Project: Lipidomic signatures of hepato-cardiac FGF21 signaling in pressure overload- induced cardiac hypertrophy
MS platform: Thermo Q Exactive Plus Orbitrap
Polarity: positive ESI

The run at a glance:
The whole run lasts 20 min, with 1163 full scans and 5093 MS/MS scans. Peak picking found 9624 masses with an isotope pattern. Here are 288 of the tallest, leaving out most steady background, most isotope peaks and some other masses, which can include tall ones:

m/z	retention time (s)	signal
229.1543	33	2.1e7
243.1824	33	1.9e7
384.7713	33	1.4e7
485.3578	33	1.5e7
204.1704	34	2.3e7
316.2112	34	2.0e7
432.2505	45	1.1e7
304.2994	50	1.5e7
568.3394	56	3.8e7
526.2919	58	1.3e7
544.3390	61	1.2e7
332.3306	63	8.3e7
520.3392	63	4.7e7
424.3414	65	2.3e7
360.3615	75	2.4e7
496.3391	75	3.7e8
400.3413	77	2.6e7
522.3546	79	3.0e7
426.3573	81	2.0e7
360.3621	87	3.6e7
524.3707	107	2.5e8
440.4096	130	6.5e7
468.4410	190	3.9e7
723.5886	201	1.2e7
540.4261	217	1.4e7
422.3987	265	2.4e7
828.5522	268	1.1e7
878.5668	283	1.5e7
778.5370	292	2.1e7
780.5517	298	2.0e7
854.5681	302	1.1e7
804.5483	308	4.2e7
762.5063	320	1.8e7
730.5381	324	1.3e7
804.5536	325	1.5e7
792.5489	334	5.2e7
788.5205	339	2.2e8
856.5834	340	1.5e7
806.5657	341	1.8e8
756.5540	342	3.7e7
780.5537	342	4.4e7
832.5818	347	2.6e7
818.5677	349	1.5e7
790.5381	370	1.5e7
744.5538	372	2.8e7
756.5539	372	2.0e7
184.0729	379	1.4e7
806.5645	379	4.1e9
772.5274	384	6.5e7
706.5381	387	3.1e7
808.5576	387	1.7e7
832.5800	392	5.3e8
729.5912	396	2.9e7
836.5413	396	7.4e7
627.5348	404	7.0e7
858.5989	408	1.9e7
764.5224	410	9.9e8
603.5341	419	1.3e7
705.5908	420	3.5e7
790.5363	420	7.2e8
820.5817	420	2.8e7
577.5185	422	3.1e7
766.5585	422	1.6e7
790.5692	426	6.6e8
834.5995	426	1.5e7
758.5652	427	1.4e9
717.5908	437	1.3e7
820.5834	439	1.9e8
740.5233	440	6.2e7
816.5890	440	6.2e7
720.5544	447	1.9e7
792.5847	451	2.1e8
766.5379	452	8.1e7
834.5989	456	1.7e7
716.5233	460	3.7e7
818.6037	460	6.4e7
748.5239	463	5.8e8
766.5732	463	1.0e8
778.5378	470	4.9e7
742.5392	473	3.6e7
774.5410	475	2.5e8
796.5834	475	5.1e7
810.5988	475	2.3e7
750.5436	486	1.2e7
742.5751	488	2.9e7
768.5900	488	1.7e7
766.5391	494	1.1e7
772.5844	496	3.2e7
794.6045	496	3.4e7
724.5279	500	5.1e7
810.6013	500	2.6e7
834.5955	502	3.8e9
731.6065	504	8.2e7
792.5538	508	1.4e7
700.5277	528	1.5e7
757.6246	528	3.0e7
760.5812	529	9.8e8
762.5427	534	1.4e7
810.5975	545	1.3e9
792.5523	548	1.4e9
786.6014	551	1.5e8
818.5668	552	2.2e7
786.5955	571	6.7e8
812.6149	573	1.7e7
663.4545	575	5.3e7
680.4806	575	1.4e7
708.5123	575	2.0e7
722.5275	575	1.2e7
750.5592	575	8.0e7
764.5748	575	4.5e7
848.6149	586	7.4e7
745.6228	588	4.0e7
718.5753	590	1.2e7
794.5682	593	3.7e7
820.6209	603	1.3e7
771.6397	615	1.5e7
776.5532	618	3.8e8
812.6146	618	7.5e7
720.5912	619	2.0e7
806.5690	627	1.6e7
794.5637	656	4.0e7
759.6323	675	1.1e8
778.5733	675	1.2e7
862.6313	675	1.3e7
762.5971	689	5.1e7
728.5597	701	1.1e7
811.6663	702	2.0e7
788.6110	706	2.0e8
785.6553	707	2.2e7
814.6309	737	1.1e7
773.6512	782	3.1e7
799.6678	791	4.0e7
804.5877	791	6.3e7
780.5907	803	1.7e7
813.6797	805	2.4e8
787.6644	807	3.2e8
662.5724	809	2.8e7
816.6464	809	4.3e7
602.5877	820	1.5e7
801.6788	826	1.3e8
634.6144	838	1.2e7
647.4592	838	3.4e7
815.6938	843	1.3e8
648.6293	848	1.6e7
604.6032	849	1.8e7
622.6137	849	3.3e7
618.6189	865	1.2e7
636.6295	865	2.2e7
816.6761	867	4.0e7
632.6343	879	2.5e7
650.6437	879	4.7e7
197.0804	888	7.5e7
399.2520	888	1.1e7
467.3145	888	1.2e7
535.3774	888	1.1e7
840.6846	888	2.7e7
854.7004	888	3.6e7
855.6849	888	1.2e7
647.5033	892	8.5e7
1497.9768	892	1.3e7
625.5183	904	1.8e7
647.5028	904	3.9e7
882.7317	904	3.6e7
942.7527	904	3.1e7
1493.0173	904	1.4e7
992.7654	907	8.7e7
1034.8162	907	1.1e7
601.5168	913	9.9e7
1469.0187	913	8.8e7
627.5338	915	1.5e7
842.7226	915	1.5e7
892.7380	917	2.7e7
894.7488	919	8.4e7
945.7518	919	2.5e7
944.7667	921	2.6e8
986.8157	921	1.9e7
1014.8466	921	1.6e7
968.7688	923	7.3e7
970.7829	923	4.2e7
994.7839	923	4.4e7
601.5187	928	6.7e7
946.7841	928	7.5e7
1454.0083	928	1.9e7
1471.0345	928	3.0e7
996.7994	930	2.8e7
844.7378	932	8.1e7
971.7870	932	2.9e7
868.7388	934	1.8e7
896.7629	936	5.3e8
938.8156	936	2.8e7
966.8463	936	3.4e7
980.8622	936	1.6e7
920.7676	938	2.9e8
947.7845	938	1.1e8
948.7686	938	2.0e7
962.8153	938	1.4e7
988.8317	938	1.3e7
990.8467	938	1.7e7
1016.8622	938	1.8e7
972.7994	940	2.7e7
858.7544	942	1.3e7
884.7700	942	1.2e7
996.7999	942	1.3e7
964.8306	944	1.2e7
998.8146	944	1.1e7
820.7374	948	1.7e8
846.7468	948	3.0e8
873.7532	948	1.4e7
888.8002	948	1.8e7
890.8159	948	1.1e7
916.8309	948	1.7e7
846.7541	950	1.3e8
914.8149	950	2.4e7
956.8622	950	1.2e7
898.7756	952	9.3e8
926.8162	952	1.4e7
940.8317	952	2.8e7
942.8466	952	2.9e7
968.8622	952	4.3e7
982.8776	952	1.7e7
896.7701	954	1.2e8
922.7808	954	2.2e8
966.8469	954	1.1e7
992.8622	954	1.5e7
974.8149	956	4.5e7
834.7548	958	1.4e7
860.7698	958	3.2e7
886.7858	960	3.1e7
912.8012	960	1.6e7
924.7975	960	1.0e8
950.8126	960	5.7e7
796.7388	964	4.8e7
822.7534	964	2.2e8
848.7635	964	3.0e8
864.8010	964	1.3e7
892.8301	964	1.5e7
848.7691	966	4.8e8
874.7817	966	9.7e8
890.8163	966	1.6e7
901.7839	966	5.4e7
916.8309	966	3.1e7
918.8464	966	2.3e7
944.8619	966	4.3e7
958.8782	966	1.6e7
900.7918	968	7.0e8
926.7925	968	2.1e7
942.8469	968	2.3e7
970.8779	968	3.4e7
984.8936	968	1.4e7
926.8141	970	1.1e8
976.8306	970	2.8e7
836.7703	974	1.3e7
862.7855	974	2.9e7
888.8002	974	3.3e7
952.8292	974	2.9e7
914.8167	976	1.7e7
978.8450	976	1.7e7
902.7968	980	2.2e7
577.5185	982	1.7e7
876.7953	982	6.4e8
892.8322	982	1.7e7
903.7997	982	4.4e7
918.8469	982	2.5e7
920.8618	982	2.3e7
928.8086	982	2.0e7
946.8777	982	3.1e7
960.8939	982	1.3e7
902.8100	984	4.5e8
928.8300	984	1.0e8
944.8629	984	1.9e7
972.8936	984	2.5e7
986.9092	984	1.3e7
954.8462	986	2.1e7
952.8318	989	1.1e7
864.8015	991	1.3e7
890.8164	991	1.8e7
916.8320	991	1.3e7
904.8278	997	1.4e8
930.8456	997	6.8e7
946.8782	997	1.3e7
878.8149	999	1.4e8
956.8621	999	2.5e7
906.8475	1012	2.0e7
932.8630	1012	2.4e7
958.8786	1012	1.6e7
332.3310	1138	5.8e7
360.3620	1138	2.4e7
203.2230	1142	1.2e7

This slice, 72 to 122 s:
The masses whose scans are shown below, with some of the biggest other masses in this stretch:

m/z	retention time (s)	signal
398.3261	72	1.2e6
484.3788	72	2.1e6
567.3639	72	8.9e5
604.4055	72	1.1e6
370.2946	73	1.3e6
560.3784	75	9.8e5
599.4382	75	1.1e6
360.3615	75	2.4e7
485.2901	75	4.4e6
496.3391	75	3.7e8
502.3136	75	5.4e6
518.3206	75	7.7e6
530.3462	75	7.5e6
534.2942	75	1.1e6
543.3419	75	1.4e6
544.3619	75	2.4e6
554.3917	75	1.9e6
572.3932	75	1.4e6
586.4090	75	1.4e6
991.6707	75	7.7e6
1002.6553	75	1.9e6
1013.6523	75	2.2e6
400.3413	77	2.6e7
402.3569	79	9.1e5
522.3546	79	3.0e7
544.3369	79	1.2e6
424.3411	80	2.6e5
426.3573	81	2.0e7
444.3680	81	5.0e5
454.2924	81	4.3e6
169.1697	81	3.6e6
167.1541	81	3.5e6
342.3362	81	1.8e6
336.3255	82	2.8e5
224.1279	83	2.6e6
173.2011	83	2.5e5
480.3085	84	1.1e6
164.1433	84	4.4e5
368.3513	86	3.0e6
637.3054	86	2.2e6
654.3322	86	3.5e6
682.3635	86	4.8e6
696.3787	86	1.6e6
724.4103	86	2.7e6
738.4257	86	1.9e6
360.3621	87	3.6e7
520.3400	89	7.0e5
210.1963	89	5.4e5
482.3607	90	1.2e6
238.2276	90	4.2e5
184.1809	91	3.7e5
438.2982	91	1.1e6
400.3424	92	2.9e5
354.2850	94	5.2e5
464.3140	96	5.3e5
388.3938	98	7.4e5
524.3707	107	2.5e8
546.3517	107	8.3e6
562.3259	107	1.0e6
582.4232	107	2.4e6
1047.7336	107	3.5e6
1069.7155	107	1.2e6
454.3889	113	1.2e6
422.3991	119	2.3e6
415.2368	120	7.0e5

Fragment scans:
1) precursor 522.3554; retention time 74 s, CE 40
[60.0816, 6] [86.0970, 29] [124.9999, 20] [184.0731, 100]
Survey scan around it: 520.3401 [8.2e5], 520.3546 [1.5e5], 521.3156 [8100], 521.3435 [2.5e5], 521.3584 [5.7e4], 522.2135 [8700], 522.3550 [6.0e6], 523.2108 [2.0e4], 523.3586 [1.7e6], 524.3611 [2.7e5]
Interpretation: lysophosphatidylcholine; LPC 18:1; C26H52NO7P; [M+H]+.
Assigned peaks:
184.0731: C5H15NO4P+
124.9999: C2H6O4P+
86.0970: C5H12N+
60.0816: C3H10N+

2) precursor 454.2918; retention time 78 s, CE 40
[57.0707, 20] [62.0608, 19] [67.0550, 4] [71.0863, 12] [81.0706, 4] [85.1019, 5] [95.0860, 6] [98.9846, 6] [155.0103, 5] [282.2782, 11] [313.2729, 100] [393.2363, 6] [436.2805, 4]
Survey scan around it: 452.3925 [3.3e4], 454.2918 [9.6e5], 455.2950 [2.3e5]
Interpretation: Fragments are those of a lysophosphatidylethanolamine. Mass fits LPE 16:0, C21H44NO7P, as [M+H]+. The spectrum gives chain length, not branching or attachment site.
Assigned peaks:
313.2729: C19H37O3+
155.0103: C3H8O5P+
98.9846: H4O4P+
95.0860: C7H11+
85.1019: C6H13+
81.0706: C6H9+
71.0863: C5H11+
67.0550: C5H7+
62.0608: C2H8NO+
57.0707: C4H9+

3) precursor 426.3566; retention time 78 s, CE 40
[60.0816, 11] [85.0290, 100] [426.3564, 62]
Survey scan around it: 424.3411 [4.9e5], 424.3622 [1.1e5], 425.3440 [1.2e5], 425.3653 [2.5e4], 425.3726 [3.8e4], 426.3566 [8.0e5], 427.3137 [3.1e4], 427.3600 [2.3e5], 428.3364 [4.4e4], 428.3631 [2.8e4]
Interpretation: The ion is C25H48NO4+. Estimated probability 1.00. Likely class: Fatty Acyls.
Assigned peaks:
426.3564: C25H48NO4+ precursor
85.0290: C4H5O2+
60.0816: C3H10N+

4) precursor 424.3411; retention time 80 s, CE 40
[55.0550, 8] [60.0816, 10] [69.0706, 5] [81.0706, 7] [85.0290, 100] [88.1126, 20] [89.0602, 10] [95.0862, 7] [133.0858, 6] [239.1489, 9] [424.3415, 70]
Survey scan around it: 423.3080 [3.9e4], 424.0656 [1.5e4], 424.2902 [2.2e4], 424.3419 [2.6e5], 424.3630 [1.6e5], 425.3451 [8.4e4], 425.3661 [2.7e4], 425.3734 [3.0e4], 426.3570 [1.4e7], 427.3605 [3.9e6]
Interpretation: The ion is C25H46NO4+. Estimated probability 1.00. Likely class: Fatty Acyls.
Assigned peaks:
424.3415: C25H46NO4+ precursor
95.0862: C7H11+
88.1126: C5H14N+
85.0290: C4H5O2+
81.0706: C6H9+
69.0706: C5H9+
60.0816: C3H10N+
55.0550: C4H7+

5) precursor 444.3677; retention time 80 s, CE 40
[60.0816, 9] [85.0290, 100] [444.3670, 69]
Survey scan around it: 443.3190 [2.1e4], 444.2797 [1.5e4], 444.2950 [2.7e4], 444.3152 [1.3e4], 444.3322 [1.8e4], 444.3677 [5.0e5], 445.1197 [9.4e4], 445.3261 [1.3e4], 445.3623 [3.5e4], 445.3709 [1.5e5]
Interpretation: Level 3: CAR 18:0;O | C25H49NO5 | [M+H]+.
Assigned peaks:
444.3670: C25H50NO5+ precursor
85.0290: C4H5O2+
60.0816: C3H10N+

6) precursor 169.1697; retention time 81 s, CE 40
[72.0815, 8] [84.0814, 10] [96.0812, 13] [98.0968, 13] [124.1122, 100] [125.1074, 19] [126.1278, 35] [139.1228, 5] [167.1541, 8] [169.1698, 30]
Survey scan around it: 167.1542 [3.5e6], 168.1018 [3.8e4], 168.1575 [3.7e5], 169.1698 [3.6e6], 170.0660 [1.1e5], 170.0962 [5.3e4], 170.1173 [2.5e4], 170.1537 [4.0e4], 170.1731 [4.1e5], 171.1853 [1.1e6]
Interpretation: Likely formula C10H20N2 ([M+H]+, ion C10H21N2+). Estimated probability 0.92.
Assigned peaks:
169.1698: C10H21N2+ precursor
139.1228: C8H15N2+ (loss of C2H6)
126.1278: C8H16N+ (loss of C2H5N)
125.1074: C7H13N2+ (loss of C3H8)
124.1122: C8H14N+ (loss of C2H7N)
98.0968: C6H12N+ (loss of C4H9N)
96.0812: C6H10N+ (loss of C4H11N)
84.0814: C5H10N+ (loss of C5H11N)
72.0815: C4H10N+ (loss of C6H11N)

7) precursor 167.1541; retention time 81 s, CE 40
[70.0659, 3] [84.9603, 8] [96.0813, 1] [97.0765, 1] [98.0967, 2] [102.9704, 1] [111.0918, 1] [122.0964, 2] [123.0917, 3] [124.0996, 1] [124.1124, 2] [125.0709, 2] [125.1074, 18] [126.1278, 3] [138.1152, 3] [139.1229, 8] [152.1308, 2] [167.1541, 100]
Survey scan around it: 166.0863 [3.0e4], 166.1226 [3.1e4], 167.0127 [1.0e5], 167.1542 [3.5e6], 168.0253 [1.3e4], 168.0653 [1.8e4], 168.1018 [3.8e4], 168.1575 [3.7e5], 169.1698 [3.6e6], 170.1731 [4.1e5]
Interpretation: The ion is C10H19N2+. Estimated probability 0.99.
Assigned peaks:
167.1541: C10H19N2+ precursor
139.1229: C8H15N2+ (loss of C2H4)
126.1278: C8H16N+ (loss of C2H3N)
125.1074: C7H13N2+ (loss of C3H6)
124.1124: C8H14N+ (loss of C2H5N)
123.0917: C7H11N2+ (loss of C3H8)
122.0964: C8H12N+ (loss of C2H7N)
111.0918: C6H11N2+ (loss of C4H8)
98.0967: C6H12N+ (loss of C4H7N)
97.0765: C5H9N2+ (loss of C5H10)
96.0813: C6H10N+ (loss of C4H9N)
70.0659: C4H8N+ (loss of C6H11N)

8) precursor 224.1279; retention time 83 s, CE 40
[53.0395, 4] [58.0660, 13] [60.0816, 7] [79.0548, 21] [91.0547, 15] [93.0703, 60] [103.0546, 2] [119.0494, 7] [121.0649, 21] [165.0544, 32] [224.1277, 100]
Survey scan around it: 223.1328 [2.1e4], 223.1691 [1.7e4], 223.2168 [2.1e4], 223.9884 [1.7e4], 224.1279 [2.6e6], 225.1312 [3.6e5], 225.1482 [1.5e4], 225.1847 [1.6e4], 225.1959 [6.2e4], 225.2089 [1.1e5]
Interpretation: The ion is C12H18NO3+. Estimated probability 1.00.
Candidates for C12H18NO3 [M]+, with the chance of each:
10% tyrosine betaine, C[N+](C)(C)C(Cc1ccc(O)cc1)C(=O)O
5% C[N+](C)(C)CC(OC(=O)O)c1ccccc1 (in silico)
85% something else
Assigned peaks:
224.1277: C12H18NO3+ precursor
165.0544: C9H9O3+ (loss of C3H9N)
121.0649: C8H9O+
119.0494: C8H7O+
103.0546: C8H7+
93.0703: C7H9+
91.0547: C7H7+
79.0548: C6H7+
60.0816: C3H10N+
58.0660: C3H8N+
53.0395: C4H5+

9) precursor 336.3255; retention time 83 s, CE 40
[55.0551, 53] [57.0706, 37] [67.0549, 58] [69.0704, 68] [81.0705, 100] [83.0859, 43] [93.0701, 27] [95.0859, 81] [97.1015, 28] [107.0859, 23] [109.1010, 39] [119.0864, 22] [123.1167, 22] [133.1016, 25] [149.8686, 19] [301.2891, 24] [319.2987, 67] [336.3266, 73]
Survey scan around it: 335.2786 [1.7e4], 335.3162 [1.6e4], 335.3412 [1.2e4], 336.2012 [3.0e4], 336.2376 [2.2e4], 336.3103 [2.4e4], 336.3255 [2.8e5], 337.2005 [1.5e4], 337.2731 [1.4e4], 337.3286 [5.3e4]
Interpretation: The ion is C22H42NO+. Estimated probability 0.99.
Assigned peaks:
336.3266: C22H42NO+ precursor
319.2987: C22H39O+ (loss of NH3)
301.2891: C22H37+ (loss of H2O + NH3)
133.1016: C10H13+
123.1167: C9H15+
119.0864: C9H11+
109.1010: C8H13+
107.0859: C8H11+
97.1015: C7H13+
95.0859: C7H11+
93.0701: C7H9+
83.0859: C6H11+
81.0705: C6H9+
69.0704: C5H9+
67.0549: C5H7+
57.0706: C4H9+
55.0551: C4H7+

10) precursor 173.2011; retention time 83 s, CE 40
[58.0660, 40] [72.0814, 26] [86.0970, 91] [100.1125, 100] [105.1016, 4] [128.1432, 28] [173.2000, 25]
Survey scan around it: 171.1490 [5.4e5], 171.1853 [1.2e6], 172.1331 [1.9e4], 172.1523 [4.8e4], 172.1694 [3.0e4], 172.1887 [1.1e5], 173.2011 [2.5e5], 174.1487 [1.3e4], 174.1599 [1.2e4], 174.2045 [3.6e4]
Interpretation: Likely formula C10H24N2 ([M+H]+, ion C10H25N2+). Estimated probability 0.97. Likely class: Organonitrogen compounds.
Candidates for C10H24N2 [M+H]+, with the chance of each:
14% 1-N,1-N,3-N-triethylbutane-1,3-diamine, CCNC(C)CCN(CC)CC
86% something else
Assigned peaks:
173.2000: C10H25N2+ precursor
128.1432: C8H18N+ (loss of C2H7N)
100.1125: C6H14N+ (loss of C4H11N)
86.0970: C5H12N+ (loss of C5H13N)
72.0814: C4H10N+
58.0660: C3H8N+

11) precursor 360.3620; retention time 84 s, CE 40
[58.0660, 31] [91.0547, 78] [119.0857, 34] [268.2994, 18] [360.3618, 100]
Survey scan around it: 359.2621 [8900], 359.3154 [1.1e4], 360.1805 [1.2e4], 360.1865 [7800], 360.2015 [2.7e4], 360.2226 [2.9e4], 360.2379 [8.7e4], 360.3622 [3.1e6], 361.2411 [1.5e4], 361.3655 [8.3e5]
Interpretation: Likely formula C25H46N ([M]+, ion C25H46N+). Estimated probability 0.97. Likely class: Benzene and substituted derivatives.
Candidates for C25H46N [M]+, with the chance of each:
49% (4-ethylphenyl)methyl-dimethyl-tetradecylazanium, CCCCCCCCCCCCCC[N+](C)(C)Cc1ccc(CC)cc1
13% Cetalkonium, CCCCCCCCCCCCCCCC[N+](C)(C)Cc1ccccc1
38% something else
Assigned peaks:
360.3618: C25H46N+ precursor
268.2994: C18H38N+ (loss of C7H8)
119.0857: C9H11+
91.0547: C7H7+
58.0660: C3H8N+

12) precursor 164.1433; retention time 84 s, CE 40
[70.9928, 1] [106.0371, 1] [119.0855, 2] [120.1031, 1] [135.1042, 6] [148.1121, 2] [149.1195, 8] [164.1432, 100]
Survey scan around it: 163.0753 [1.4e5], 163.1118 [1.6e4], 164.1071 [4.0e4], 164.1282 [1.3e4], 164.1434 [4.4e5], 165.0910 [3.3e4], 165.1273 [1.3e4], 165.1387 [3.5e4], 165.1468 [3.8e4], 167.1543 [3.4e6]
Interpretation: Likely formula C11H17N ([M+H]+, ion C11H18N+). Estimated probability 0.92.
Assigned peaks:
164.1432: C11H18N+ precursor
149.1195: C10H15N+•
148.1121: C10H14N+ (loss of CH4)
135.1042: C9H13N+•
119.0855: C9H11+ (loss of C2H7N)

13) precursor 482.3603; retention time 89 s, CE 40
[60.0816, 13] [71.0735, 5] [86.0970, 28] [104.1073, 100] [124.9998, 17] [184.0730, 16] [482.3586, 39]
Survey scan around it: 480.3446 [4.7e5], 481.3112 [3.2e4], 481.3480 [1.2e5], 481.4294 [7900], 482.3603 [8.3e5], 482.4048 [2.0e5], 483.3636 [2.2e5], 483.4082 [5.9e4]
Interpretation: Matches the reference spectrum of LPC O-16:0: C24H52NO6P, ion [M+H]+. Class: ether lysophosphatidylcholine.
Assigned peaks:
482.3586: C24H53NO6P+ precursor
184.0730: C5H15NO4P+
124.9998: C2H6O4P+
104.1073: C5H14NO+
86.0970: C5H12N+
60.0816: C3H10N+

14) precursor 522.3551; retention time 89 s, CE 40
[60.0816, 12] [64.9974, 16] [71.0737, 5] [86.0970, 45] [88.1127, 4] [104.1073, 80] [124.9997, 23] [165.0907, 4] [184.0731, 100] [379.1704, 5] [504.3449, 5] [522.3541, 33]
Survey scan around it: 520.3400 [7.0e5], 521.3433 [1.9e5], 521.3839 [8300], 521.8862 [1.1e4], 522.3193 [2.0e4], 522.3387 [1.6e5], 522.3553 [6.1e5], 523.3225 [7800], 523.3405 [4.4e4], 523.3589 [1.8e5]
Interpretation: Fragments are those of a lysophosphatidylcholine. Mass fits LPC 18:1, C26H52NO7P, as [M+H]+. The chain is known only by its carbons and double bonds.
Assigned peaks:
522.3541: C26H53NO7P+ precursor
504.3449: C26H51NO6P+ (loss of H2O)
184.0731: C5H15NO4P+
165.0907: C10H13O2+
124.9997: C2H6O4P+
104.1073: C5H14NO+
88.1127: C5H14N+
86.0970: C5H12N+
60.0816: C3H10N+

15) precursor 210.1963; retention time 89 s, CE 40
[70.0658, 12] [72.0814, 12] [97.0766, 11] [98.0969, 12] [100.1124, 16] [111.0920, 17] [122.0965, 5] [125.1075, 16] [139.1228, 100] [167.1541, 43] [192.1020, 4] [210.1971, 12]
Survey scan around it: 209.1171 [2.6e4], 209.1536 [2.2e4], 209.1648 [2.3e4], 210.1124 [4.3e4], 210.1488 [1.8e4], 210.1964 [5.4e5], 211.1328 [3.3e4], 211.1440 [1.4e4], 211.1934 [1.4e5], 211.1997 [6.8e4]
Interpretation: The ion is C12H24N3+. Estimated probability 0.98.
Assigned peaks:
210.1971: C12H24N3+ precursor
167.1541: C10H19N2+ (loss of C2H5N)
139.1228: C8H15N2+ (loss of C4H9N)
125.1075: C7H13N2+ (loss of C5H11N)
122.0965: C8H12N+ (loss of C4H12N2)
111.0920: C6H11N2+ (loss of C6H13N)
100.1124: C6H14N+
98.0969: C6H12N+
97.0766: C5H9N2+
72.0814: C4H10N+
70.0658: C4H8N+

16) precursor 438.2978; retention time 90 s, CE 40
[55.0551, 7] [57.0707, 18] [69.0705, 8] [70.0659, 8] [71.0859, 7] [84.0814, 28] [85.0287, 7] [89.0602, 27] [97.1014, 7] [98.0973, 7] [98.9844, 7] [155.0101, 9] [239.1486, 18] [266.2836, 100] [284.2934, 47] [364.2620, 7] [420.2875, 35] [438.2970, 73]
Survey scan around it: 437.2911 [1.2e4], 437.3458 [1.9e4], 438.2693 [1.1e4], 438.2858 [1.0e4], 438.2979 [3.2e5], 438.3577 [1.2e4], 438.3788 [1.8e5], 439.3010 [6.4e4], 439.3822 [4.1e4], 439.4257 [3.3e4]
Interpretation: Likely formula C21H44NO6P ([M+H]+, ion C21H45NO6P+). Estimated probability 0.94. Likely class: Glycerophospholipids.
Candidates for C21H44NO6P [M+H]+, with the chance of each:
6% CCCCCCCCCCCCCCC=CNCCOP(=O)(O)OCC(O)CO (in silico)
5% CCCCCCCCCCCCCCC=COCC(CO)OP(=O)(O)OCCN
89% something else
Assigned peaks:
438.2970: C21H45NO6P+ precursor
420.2875: C21H43NO5P+ (loss of H2O)
364.2620: C18H39NO4P+ (loss of C3H6O2)
266.2836: C18H36N+
155.0101: C3H8O5P+
98.9844: H4O4P+
98.0973: C6H12N+
97.1014: C7H13+
85.0287: C4H5O2+
84.0814: C5H10N+
71.0859: C5H11+
70.0659: C4H8N+
69.0705: C5H9+
57.0707: C4H9+
55.0551: C4H7+

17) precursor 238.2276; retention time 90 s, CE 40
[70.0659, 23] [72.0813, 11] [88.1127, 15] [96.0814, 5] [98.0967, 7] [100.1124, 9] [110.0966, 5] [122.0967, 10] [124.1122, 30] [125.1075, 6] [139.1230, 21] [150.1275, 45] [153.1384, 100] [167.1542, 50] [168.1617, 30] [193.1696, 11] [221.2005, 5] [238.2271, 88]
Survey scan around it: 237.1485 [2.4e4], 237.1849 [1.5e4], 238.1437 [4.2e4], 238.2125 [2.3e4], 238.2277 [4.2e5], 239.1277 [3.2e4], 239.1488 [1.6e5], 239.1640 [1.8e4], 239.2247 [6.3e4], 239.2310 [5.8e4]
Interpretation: The ion is C14H28N3+. Estimated probability 0.95.
Assigned peaks:
238.2271: C14H28N3+ precursor
193.1696: C12H21N2+ (loss of C2H7N)
167.1542: C10H19N2+ (loss of C4H9N)
153.1384: C9H17N2+ (loss of C5H11N)
150.1275: C10H16N+ (loss of C4H12N2)
139.1230: C8H15N2+ (loss of C6H13N)
125.1075: C7H13N2+
124.1122: C8H14N+
122.0967: C8H12N+
110.0966: C7H12N+
100.1124: C6H14N+
98.0967: C6H12N+
96.0814: C6H10N+
88.1127: C5H14N+
72.0813: C4H10N+
70.0659: C4H8N+

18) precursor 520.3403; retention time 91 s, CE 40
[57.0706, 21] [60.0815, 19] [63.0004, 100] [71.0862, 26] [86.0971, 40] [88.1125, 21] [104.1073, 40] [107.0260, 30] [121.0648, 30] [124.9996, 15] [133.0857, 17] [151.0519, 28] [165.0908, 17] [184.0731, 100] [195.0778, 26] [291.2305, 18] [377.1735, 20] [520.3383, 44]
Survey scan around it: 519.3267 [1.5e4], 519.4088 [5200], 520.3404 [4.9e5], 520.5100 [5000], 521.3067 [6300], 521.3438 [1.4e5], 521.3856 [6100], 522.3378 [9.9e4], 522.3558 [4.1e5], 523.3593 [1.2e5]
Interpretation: [M+H]+ of LPC 18:2, C26H50NO7P (rule-based lipid annotation).
Assigned peaks:
520.3383: C26H51NO7P+ precursor
377.1735: C17H30O7P+
195.0778: C7H16O4P+
184.0731: C5H15NO4P+
165.0908: C10H13O2+
151.0519: C5H12O3P+
124.9996: C2H6O4P+
121.0648: C8H9O+
104.1073: C5H14NO+
88.1125: C5H14N+
86.0971: C5H12N+
71.0862: C5H11+
60.0815: C3H10N+
57.0706: C4H9+

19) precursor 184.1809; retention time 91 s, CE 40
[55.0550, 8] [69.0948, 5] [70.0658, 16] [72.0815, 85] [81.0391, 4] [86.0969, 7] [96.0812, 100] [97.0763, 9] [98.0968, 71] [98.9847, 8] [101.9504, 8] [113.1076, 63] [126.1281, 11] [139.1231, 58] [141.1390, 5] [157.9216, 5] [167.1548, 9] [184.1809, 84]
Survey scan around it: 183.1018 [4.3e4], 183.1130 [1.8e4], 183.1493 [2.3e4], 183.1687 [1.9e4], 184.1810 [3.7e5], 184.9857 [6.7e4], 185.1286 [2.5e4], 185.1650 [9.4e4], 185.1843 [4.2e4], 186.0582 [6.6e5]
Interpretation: The ion is C10H22N3+. Estimated probability 0.99.
Candidates for C10H21N3 [M+H]+, with the chance of each:
21% N'-(3,4,5,6-tetrahydro-2H-azepin-7-yl)butane-1,4-diamine, NCCCCNC1=NCCCCC1
79% something else
Assigned peaks:
184.1809: C10H22N3+ precursor
167.1548: C10H19N2+ (loss of NH3)
141.1390: C8H17N2+ (loss of C2H5N)
139.1231: C8H15N2+ (loss of C2H7N)
126.1281: C8H16N+ (loss of C2H6N2)
113.1076: C6H13N2+ (loss of C4H9N)
98.0968: C6H12N+ (loss of C4H10N2)
97.0763: C5H9N2+ (loss of C5H13N)
96.0812: C6H10N+ (loss of C4H12N2)
86.0969: C5H12N+ (loss of C5H10N2)
72.0815: C4H10N+
70.0658: C4H8N+
55.0550: C4H7+

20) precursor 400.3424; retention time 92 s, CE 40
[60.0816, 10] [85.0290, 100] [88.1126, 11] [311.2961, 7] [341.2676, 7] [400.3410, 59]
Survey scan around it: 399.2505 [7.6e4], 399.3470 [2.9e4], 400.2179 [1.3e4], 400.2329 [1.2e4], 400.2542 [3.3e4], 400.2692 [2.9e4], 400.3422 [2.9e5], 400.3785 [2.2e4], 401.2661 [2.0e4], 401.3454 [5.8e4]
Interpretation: CAR 16:0, C23H45NO4, [M+H]+; acylcarnitine by its class-specific fragments.
Assigned peaks:
400.3410: C23H46NO4+ precursor
311.2961: C20H39O2+ (loss of C3H7NO2)
88.1126: C5H14N+
85.0290: C4H5O2+
60.0816: C3H10N+

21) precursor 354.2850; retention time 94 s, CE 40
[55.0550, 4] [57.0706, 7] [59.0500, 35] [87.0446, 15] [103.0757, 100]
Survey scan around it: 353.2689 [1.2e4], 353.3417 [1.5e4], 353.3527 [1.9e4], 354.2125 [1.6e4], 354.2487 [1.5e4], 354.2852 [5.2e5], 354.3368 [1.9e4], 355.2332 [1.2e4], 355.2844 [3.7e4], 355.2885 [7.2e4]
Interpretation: Likely formula C17H36O6 ([M+NH4]+, ion C17H40NO6+). Estimated probability 0.95. Likely class: Organooxygen compounds.
Candidates for C17H36O6 [M+NH4]+, with the chance of each:
29% CCCCOCCOCCOCOCCOCCOCCCC
71% something else
Assigned peaks:
103.0757: C5H11O2+
87.0446: C4H7O2+
59.0500: C3H7O+
57.0706: C4H9+
55.0550: C4H7+

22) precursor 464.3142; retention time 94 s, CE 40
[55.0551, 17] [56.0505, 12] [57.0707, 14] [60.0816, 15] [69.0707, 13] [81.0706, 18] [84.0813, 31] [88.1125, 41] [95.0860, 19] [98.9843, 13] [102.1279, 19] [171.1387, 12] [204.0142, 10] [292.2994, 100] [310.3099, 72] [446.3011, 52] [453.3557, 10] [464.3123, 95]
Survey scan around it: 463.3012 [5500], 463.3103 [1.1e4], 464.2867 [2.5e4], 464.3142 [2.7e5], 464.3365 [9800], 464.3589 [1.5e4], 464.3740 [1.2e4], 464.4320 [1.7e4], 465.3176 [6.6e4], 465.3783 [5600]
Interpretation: [M+H]+ of LPE O-18:2, C23H46NO6P. Estimated probability 0.92.
Assigned peaks:
464.3123: C23H47NO6P+ precursor
310.3099: C20H40NO+
292.2994: C20H38N+
171.1387: C10H19O2+
102.1279: C6H16N+
98.9843: H4O4P+
95.0860: C7H11+
88.1125: C5H14N+
84.0813: C5H10N+
81.0706: C6H9+
69.0707: C5H9+
60.0816: C3H10N+
57.0707: C4H9+
56.0505: C3H6N+
55.0551: C4H7+

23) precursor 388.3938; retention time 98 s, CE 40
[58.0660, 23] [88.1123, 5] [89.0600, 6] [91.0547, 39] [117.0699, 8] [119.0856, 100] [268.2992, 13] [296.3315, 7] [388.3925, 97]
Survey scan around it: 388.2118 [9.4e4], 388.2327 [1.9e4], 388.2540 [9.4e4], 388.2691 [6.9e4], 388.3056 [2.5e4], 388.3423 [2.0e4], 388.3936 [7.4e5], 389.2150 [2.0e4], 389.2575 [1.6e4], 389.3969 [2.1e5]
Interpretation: The ion is C27H50N+. Estimated probability 1.00. Likely class: Benzene and substituted derivatives.
Assigned peaks:
388.3925: C27H50N+ precursor
296.3315: C20H42N+ (loss of C7H8)
268.2992: C18H38N+
119.0856: C9H11+
117.0699: C9H9+
91.0547: C7H7+
88.1123: C5H14N+
58.0660: C3H8N+

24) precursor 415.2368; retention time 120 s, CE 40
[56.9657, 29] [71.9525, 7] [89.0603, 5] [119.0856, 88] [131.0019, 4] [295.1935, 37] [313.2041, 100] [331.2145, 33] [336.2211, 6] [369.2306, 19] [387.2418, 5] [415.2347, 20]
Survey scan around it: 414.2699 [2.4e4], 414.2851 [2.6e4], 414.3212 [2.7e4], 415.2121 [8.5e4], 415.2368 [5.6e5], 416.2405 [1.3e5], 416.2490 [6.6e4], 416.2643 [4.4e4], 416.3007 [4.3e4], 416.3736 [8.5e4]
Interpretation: Low-mass fragments fit 119.0856 C9H11+. Ranked ion formulas (unconfirmed): C19H35N4O4S+, score 0.15. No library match.

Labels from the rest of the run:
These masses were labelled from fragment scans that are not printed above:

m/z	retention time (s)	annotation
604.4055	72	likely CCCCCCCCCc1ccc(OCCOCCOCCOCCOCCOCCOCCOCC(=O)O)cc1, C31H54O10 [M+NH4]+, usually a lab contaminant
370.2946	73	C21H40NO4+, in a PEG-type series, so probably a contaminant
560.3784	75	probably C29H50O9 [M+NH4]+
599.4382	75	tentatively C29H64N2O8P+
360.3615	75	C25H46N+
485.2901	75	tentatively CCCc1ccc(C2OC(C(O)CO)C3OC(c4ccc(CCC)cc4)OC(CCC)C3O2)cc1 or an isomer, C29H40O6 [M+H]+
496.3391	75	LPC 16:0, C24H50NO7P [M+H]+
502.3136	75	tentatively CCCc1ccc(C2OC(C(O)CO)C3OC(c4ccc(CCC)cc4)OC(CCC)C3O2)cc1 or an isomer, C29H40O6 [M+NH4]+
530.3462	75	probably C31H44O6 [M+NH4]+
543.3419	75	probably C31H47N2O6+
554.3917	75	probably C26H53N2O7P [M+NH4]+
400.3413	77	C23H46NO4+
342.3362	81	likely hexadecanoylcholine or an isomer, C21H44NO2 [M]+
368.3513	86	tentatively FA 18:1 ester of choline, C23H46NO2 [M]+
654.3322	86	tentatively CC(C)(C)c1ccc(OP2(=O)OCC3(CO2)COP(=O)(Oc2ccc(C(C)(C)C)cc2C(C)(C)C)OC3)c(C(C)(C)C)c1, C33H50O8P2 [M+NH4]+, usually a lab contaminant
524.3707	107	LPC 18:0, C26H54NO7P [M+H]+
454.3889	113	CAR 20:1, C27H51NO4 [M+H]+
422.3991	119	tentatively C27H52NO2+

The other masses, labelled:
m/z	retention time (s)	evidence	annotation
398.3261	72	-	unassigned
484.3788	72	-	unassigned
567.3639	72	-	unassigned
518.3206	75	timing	probably [M+Na]+ of the molecule that gives 496.3391 (LPC 16:0)
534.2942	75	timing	probably [M+K]+ of the molecule that gives 496.3391 (LPC 16:0)
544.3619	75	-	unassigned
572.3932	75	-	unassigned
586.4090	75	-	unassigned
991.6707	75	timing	probably [2M+H]+ of the molecule that gives 496.3391 (LPC 16:0)
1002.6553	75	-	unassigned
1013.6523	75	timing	probably [2M+Na]+ of the molecule that gives 496.3391 (LPC 16:0)
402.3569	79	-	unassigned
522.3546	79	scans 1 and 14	LPC 18:1, C26H52NO7P [M+H]+
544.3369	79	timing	probably [M+Na]+ of the molecule that gives 522.3546 (LPC 18:1)
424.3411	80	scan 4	C25H46NO4+
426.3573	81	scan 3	C25H48NO4+
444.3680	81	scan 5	CAR 18:0;O, C25H49NO5 [M+H]+
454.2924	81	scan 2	LPE 16:0, C21H44NO7P [M+H]+
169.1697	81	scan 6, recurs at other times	probably C10H20N2 [M+H]+ (perhaps background, or a peak's tail)
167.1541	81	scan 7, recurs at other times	C10H19N2+ (perhaps background, or a peak's tail)
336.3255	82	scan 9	C22H42NO+
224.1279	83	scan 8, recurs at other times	C12H18NO3+ (perhaps background, or a peak's tail)
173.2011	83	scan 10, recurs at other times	probably C10H24N2 [M+H]+ (perhaps background, or a peak's tail)
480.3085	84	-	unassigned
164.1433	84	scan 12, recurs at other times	probably C11H17N [M+H]+ (perhaps background, or a peak's tail)
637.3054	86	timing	probably [M+H]+ of the molecule that gives 654.3322 (C33H50O8P2), usually a lab contaminant
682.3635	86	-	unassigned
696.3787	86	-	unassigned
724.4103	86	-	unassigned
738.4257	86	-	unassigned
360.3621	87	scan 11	probably C25H46N [M]+
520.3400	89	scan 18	LPC 18:2, C26H50NO7P [M+H]+
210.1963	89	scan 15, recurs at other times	C12H24N3+ (perhaps background, or a peak's tail)
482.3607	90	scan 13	putatively LPC O-16:0, C24H52NO6P [M+H]+
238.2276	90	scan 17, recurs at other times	C14H28N3+ (perhaps background, or a peak's tail)
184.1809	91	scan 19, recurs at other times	C10H22N3+ (perhaps background, or a peak's tail)
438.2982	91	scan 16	probably C21H44NO6P [M+H]+
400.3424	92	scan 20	CAR 16:0, C23H45NO4 [M+H]+
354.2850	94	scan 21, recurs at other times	probably C17H36O6 [M+NH4]+ (perhaps background, or a peak's tail)
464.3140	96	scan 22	LPE O-18:2, C23H46NO6P [M+H]+
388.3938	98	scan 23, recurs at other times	C27H50N+ (perhaps background, or a peak's tail)
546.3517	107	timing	probably [M+Na]+ of the molecule that gives 524.3707 (LPC 18:0)
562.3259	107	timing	probably [M+K]+ of the molecule that gives 524.3707 (LPC 18:0)
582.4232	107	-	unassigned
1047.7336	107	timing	probably [2M+H]+ of the molecule that gives 524.3707 (LPC 18:0)
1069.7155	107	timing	probably [2M+Na]+ of the molecule that gives 524.3707 (LPC 18:0)
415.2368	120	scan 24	unassigned

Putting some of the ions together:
- At 75 s, 5 masses probably come from one molecule, LPC 16:0 (C24H50NO7P): 496.3391 [M+H]+, 518.3206 [M+Na]+, 534.2942 [M+K]+, 991.6707 [2M+H]+ and 1013.6523 [2M+Na]+.
- At 79 s, 2 masses probably come from one molecule, LPC 18:1 (C26H52NO7P): 522.3546 [M+H]+ and 544.3369 [M+Na]+.
- At 86 s, 2 masses probably come from one molecule, tentatively CC(C)(C)c1ccc(OP2(=O)OCC3(CO2)COP(=O)(Oc2ccc(C(C)(C)C)cc2C(C)(C)C)OC3)c(C(C)(C)C)c1 (C33H50O8P2), usually a lab contaminant: 654.3322 [M+NH4]+ and 637.3054 [M+H]+.
- At 107 s, 5 masses probably come from one molecule, LPC 18:0 (C26H54NO7P): 524.3707 [M+H]+, 546.3517 [M+Na]+, 562.3259 [M+K]+, 1047.7336 [2M+H]+ and 1069.7155 [2M+Na]+.